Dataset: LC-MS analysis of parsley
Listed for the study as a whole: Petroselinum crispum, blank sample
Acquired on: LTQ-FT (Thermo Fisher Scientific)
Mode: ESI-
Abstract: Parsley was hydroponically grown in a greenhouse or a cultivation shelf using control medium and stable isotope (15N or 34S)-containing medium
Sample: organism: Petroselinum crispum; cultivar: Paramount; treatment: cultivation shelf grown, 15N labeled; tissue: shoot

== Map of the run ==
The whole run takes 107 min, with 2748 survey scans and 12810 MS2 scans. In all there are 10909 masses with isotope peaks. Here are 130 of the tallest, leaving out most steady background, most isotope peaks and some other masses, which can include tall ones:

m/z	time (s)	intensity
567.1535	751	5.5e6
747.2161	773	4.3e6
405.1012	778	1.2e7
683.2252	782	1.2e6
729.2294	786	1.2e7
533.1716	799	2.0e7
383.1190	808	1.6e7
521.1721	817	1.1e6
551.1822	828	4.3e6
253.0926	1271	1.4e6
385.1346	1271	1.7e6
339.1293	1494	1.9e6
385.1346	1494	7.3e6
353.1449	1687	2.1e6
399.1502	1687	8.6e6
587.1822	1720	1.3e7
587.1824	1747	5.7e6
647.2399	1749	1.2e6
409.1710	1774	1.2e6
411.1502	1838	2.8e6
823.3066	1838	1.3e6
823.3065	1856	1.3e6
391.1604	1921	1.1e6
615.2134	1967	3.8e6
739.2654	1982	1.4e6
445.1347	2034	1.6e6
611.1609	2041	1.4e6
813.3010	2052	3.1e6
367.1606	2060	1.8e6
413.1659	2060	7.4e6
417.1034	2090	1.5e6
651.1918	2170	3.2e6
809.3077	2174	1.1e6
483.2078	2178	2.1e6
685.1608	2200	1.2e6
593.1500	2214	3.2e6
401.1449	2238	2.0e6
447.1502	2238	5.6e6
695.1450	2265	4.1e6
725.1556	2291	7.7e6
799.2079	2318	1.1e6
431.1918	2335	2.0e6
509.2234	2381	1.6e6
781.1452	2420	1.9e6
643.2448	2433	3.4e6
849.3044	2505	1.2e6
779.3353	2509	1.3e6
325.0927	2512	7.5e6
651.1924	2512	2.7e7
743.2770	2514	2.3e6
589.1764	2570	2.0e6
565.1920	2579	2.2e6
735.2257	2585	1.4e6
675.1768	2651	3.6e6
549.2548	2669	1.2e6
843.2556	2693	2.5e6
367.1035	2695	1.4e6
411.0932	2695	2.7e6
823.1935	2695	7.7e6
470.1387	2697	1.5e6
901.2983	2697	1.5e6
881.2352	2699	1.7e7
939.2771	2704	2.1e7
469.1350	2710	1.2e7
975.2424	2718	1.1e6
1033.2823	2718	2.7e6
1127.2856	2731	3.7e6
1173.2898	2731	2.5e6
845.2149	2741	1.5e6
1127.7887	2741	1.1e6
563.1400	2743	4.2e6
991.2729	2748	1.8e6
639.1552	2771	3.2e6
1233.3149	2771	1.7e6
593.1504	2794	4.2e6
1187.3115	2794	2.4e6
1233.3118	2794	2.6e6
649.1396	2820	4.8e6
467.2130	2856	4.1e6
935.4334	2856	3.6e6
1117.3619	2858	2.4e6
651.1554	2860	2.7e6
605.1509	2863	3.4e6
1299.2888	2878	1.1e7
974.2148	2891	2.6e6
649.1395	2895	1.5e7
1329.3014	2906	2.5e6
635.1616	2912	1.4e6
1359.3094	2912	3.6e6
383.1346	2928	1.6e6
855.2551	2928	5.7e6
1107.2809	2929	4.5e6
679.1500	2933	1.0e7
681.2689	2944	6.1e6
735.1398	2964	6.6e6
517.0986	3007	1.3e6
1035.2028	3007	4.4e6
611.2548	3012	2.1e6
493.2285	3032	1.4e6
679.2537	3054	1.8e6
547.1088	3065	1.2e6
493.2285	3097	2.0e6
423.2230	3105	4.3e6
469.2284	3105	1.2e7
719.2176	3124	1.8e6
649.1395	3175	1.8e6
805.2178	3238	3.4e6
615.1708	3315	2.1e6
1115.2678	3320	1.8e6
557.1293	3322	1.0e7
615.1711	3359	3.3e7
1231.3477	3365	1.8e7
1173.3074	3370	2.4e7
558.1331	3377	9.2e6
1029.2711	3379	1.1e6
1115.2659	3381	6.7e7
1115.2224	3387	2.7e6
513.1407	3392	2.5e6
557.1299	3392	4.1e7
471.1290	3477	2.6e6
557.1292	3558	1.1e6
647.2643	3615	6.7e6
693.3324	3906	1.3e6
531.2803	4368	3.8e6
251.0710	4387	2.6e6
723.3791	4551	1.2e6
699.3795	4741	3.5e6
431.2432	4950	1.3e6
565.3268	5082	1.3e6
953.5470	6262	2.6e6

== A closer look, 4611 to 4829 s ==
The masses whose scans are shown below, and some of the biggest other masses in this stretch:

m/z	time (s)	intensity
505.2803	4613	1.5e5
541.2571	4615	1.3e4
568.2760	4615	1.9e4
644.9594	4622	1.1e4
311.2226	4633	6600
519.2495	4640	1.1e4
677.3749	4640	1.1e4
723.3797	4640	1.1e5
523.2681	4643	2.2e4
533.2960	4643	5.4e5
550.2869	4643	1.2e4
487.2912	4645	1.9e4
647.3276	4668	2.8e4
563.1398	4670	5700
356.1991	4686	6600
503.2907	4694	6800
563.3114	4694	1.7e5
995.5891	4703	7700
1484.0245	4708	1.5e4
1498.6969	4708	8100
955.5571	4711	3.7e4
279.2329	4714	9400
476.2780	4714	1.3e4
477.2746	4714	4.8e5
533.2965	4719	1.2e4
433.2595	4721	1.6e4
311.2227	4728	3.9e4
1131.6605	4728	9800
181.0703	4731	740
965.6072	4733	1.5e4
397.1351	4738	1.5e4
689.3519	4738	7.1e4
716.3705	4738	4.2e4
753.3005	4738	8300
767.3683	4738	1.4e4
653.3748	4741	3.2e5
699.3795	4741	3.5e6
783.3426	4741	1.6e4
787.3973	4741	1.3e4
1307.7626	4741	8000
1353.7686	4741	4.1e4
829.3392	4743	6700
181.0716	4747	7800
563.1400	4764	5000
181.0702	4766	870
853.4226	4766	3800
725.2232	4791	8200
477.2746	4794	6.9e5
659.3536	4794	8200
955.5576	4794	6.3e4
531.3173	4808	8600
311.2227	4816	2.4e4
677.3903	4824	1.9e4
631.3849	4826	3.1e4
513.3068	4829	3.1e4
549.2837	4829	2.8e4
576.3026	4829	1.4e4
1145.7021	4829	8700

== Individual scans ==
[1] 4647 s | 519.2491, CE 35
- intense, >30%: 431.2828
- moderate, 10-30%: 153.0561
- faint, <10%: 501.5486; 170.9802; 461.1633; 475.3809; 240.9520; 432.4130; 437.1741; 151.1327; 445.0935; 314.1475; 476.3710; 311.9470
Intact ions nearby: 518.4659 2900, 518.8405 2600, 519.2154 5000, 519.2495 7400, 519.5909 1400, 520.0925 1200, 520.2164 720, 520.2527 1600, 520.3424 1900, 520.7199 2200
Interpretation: Ion formula probably C22H45ClO9P-. This ion alone may not settle the call. Much of the strong signal is not assigned to this ion. The spectrum may be mixed.

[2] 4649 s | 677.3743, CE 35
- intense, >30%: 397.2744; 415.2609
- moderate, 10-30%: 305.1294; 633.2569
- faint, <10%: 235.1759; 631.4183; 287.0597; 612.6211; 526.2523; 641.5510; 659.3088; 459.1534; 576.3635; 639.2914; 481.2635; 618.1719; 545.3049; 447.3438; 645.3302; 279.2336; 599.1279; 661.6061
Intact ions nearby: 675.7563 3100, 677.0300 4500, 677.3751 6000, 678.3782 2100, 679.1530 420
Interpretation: Level 4: C36H48F2N8O3 | [M-H]-.
Peak assignments:
287.0597: C13H8FN4O3-
415.2609: C25H31N6-

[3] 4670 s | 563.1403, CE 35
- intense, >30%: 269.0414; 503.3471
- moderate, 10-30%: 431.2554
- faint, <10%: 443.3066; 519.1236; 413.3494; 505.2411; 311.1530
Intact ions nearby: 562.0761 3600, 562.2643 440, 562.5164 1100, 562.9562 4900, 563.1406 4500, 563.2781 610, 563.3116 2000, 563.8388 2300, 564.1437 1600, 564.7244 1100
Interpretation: Likely formula C26H28O14 ([M-H]-, ion C26H27O14-). The spectrum may be mixed.

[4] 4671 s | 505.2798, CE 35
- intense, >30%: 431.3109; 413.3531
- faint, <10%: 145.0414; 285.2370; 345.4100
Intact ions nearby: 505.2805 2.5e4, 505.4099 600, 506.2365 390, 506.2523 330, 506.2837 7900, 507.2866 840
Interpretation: Ion formula probably C28H41O8-. A better scan would help confirm this. Much of the strong signal is not assigned to this ion.

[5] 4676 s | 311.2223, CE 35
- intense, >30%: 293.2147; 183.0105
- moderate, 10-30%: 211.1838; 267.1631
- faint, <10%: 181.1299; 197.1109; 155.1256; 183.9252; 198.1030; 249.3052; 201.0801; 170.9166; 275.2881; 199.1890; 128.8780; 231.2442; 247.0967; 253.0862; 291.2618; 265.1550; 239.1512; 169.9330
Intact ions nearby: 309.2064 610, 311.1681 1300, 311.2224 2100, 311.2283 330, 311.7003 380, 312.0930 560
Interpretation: Ion formula probably C18H31O4-.

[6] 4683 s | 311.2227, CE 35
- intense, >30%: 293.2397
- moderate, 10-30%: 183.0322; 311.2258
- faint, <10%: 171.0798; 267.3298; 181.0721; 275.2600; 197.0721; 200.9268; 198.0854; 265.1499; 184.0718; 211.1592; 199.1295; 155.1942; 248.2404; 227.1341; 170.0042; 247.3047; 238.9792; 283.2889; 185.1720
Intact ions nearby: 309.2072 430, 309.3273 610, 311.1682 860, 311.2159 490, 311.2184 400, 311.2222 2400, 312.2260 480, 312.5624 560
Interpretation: Ion formula probably C18H31O4-. A better scan would help confirm this. Much of the strong signal is not assigned to this ion.

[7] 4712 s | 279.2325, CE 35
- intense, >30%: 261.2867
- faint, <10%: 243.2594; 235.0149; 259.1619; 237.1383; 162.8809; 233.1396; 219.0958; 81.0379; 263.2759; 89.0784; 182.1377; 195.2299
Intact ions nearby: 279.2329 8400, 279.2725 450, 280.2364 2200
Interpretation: Ion formula probably C18H31O2-. Much of the strong signal is not assigned to this ion.

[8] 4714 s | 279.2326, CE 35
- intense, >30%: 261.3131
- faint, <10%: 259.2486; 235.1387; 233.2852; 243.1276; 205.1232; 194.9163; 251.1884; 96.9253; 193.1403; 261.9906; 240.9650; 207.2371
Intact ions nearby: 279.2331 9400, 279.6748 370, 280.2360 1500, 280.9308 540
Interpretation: Ion formula probably C18H31O2-. Much of the strong signal is not assigned to this ion.

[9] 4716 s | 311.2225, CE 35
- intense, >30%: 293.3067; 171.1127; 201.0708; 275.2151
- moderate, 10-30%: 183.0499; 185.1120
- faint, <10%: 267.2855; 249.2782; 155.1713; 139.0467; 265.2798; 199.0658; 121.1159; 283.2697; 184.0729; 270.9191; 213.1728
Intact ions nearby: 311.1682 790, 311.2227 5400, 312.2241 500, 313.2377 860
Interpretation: Ion formula probably C18H31O4-. Much of the strong signal is not assigned to this ion.

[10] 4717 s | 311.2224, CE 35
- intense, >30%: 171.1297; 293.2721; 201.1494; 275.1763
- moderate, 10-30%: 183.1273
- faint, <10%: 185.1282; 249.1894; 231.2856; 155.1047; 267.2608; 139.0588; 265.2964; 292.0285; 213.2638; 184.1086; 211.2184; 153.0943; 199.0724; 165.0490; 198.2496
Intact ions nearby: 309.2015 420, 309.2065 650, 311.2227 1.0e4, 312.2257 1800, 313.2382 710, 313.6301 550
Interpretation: Ion formula probably C18H31O4-. A better scan would help confirm this. Much of the strong signal is not assigned to this ion.

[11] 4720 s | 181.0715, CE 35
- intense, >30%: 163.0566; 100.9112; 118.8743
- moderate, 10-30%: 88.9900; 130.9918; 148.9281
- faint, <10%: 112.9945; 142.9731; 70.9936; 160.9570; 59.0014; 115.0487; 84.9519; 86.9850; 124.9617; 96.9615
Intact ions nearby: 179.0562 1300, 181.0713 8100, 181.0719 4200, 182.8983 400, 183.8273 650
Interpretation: Likely formula C6H14O6 ([M-H]-, ion C6H13O6-). Much of the strong signal is not assigned to this ion.

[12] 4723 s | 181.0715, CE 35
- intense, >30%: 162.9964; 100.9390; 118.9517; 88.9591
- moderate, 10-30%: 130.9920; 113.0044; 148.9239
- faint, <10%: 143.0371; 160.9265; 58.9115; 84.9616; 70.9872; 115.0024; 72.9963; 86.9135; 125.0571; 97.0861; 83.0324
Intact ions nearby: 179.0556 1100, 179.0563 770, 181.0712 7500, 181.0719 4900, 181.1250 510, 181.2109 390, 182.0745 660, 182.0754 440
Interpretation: Ion formula probably C6H13O6-. A better scan would help confirm this. Much of the strong signal is not assigned to this ion.

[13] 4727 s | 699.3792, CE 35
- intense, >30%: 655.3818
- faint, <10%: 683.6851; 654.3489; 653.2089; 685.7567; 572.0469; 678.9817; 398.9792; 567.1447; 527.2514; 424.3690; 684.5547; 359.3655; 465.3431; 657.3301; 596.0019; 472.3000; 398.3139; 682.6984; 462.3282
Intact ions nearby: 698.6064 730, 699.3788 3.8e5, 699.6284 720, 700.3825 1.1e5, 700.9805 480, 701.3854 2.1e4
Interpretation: Ranked ion formulas (unconfirmed): C45H51N2O5- 0.10.

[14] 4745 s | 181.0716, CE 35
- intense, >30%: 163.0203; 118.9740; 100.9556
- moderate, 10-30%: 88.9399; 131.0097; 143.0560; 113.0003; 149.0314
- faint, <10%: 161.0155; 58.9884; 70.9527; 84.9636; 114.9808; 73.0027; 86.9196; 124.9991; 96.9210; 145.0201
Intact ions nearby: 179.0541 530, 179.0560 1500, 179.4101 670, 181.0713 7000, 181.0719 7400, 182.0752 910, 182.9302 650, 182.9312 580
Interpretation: Ion formula probably C6H13O6-. A better scan would help confirm this. Much of the strong signal is not assigned to this ion.

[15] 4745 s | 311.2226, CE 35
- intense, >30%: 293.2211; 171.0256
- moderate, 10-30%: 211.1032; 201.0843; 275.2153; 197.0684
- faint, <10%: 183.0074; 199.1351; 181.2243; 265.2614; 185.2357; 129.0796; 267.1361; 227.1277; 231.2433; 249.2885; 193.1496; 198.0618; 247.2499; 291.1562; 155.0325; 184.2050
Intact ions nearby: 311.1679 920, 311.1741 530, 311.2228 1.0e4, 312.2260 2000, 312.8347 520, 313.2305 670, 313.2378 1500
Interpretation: Ion formula probably C18H31O4-. Much of the strong signal is not assigned to this ion.

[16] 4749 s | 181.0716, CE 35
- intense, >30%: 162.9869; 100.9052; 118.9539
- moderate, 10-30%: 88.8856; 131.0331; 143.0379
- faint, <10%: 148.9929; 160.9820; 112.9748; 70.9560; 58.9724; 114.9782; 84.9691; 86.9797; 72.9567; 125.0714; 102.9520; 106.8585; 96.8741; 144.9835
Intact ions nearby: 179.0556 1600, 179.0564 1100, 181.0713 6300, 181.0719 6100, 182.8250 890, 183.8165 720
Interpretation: Ion formula probably C6H13O6-. Much of the strong signal is not assigned to this ion.

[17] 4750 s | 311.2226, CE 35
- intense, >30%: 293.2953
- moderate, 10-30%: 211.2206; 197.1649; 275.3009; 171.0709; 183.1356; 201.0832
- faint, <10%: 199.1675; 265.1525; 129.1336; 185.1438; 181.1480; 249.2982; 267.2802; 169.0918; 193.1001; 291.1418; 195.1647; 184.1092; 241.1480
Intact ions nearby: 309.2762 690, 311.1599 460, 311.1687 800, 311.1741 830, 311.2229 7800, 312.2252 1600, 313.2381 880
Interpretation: Ion formula probably C18H31O4-. A better scan would help confirm this. Much of the strong signal is not assigned to this ion.

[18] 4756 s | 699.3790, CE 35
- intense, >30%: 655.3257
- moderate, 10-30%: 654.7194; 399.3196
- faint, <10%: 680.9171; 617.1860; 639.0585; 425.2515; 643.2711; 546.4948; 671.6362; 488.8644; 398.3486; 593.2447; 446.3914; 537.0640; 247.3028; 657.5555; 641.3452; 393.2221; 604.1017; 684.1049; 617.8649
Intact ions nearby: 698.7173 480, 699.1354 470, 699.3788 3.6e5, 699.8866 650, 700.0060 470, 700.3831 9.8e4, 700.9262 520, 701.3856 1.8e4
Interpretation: Ranked ion formulas (unconfirmed): C43H50F3N2O3- 0.84.

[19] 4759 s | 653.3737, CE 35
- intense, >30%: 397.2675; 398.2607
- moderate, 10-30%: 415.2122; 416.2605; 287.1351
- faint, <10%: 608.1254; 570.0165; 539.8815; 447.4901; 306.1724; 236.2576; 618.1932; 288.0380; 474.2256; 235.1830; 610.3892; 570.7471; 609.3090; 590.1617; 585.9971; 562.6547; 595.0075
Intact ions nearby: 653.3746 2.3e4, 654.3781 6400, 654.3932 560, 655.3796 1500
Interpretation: Ranked ion formulas (unconfirmed): C25H58N4O13P- 0.36.

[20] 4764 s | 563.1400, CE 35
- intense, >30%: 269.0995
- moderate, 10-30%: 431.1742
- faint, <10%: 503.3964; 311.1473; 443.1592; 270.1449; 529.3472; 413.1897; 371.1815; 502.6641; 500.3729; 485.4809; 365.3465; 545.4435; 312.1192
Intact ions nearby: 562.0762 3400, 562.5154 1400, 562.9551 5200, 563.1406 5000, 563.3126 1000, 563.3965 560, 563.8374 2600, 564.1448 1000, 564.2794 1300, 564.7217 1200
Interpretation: Ion formula probably C26H27O14-. A better scan would help confirm this. The spectrum may be mixed.

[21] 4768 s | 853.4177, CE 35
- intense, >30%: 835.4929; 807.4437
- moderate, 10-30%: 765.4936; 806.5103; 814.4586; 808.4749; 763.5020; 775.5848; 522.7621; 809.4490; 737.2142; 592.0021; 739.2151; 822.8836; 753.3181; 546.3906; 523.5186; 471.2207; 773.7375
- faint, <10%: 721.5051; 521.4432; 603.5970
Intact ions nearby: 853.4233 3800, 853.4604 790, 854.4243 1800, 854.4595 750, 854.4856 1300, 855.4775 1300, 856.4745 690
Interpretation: Ion formula probably C43H65O17-. A better scan would help confirm this. Much of the strong signal is not assigned to this ion.

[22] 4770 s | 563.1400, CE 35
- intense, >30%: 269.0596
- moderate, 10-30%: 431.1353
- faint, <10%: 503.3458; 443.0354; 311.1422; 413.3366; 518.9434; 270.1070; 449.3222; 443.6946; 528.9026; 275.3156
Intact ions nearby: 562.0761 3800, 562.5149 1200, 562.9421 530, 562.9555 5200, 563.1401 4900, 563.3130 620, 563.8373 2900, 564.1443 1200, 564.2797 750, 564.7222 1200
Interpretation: Ion formula probably C26H27O14-. A better scan would help confirm this. The spectrum may be mixed.

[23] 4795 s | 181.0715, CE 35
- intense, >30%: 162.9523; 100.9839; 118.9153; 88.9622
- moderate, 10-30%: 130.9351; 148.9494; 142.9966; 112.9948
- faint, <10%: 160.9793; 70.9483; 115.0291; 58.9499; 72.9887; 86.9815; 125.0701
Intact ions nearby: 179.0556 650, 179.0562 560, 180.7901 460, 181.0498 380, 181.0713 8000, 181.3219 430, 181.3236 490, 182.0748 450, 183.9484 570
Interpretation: Ion formula probably C6H13O6-. Much of the strong signal is not assigned to this ion.

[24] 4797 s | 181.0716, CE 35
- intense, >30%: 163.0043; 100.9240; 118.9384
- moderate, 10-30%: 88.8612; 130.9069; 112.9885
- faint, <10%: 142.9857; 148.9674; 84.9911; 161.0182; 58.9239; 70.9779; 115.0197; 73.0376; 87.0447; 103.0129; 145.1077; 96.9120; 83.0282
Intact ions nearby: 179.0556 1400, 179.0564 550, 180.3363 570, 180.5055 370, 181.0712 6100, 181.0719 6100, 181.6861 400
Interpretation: Ion formula probably C6H13O6-. Much of the strong signal is not assigned to this ion. The spectrum may be mixed.

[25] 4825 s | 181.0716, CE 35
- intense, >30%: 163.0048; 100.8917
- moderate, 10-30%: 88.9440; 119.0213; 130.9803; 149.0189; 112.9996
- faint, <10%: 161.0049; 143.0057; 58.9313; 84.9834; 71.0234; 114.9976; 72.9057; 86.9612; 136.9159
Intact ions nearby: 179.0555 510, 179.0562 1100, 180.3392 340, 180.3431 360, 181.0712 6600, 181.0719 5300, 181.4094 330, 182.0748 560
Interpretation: Ion formula probably C6H13O6-. A better scan would help confirm this. Much of the strong signal is not assigned to this ion.

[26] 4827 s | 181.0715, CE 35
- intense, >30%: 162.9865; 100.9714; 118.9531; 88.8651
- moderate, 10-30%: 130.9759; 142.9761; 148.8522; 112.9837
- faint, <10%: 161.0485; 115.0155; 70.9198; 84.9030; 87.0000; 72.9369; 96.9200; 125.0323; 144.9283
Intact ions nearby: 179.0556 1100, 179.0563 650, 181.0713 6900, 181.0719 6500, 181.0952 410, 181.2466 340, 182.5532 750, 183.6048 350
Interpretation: Ion formula probably C6H13O6-. Much of the strong signal is not assigned to this ion. The spectrum may be mixed.

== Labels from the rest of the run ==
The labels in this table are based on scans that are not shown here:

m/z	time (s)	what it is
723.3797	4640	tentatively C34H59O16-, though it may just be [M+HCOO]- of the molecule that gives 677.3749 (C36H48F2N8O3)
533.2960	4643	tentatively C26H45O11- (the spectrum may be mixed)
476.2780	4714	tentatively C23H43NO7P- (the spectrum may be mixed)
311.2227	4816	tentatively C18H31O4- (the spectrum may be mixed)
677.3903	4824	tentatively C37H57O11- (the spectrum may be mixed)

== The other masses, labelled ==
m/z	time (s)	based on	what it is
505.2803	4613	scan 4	tentatively C28H41O8- (the spectrum may be mixed)
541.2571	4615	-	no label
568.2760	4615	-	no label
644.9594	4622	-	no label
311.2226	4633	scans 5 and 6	tentatively C18H31O4-
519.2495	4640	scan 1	tentatively C22H45ClO9P- (the spectrum may be mixed)
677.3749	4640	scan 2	probably C36H48F2N8O3 [M-H]-
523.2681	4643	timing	probably [M+Cl]- of the molecule that gives 533.2960 (tentatively C25H44O9)
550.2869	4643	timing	probably [M+NO3]- of the molecule that gives 533.2960 (tentatively C25H44O9)
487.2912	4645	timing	probably [M-H]- of the molecule that gives 533.2960 (tentatively C25H44O9)
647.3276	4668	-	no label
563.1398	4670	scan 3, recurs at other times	probably C26H28O14 [M-H]- (the spectrum may be mixed) (perhaps background, or a peak's tail)
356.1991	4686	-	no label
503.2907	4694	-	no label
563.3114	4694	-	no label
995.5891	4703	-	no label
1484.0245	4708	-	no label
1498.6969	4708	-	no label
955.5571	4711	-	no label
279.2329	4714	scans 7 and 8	tentatively C18H31O2- (the spectrum may be mixed)
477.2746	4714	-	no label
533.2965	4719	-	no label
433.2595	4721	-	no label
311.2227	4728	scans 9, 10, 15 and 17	tentatively C18H31O4- (the spectrum may be mixed)
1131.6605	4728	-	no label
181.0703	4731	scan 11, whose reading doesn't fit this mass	no label
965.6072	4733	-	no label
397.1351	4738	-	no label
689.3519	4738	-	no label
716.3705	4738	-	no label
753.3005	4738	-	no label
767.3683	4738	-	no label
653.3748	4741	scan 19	no label
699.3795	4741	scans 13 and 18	no label
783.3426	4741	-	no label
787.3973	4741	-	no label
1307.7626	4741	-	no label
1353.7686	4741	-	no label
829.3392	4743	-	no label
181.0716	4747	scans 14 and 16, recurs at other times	tentatively C6H13O6- (the spectrum may be mixed) (perhaps background, or a peak's tail)
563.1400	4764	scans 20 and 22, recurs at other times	tentatively C26H27O14- (the spectrum may be mixed) (perhaps background, or a peak's tail)
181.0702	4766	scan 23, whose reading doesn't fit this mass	no label
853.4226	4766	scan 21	tentatively C43H65O17- (the spectrum may be mixed)
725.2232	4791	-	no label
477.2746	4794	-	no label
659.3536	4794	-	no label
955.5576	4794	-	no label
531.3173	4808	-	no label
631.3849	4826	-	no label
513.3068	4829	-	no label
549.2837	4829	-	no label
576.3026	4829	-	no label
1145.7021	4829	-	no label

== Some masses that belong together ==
- At 4643 s, 4 masses probably come from one molecule, C25H44O9: 533.2960 [M+HCOO]-, 487.2912 [M-H]-, 523.2681 [M+Cl]- and 550.2869 [M+NO3]-.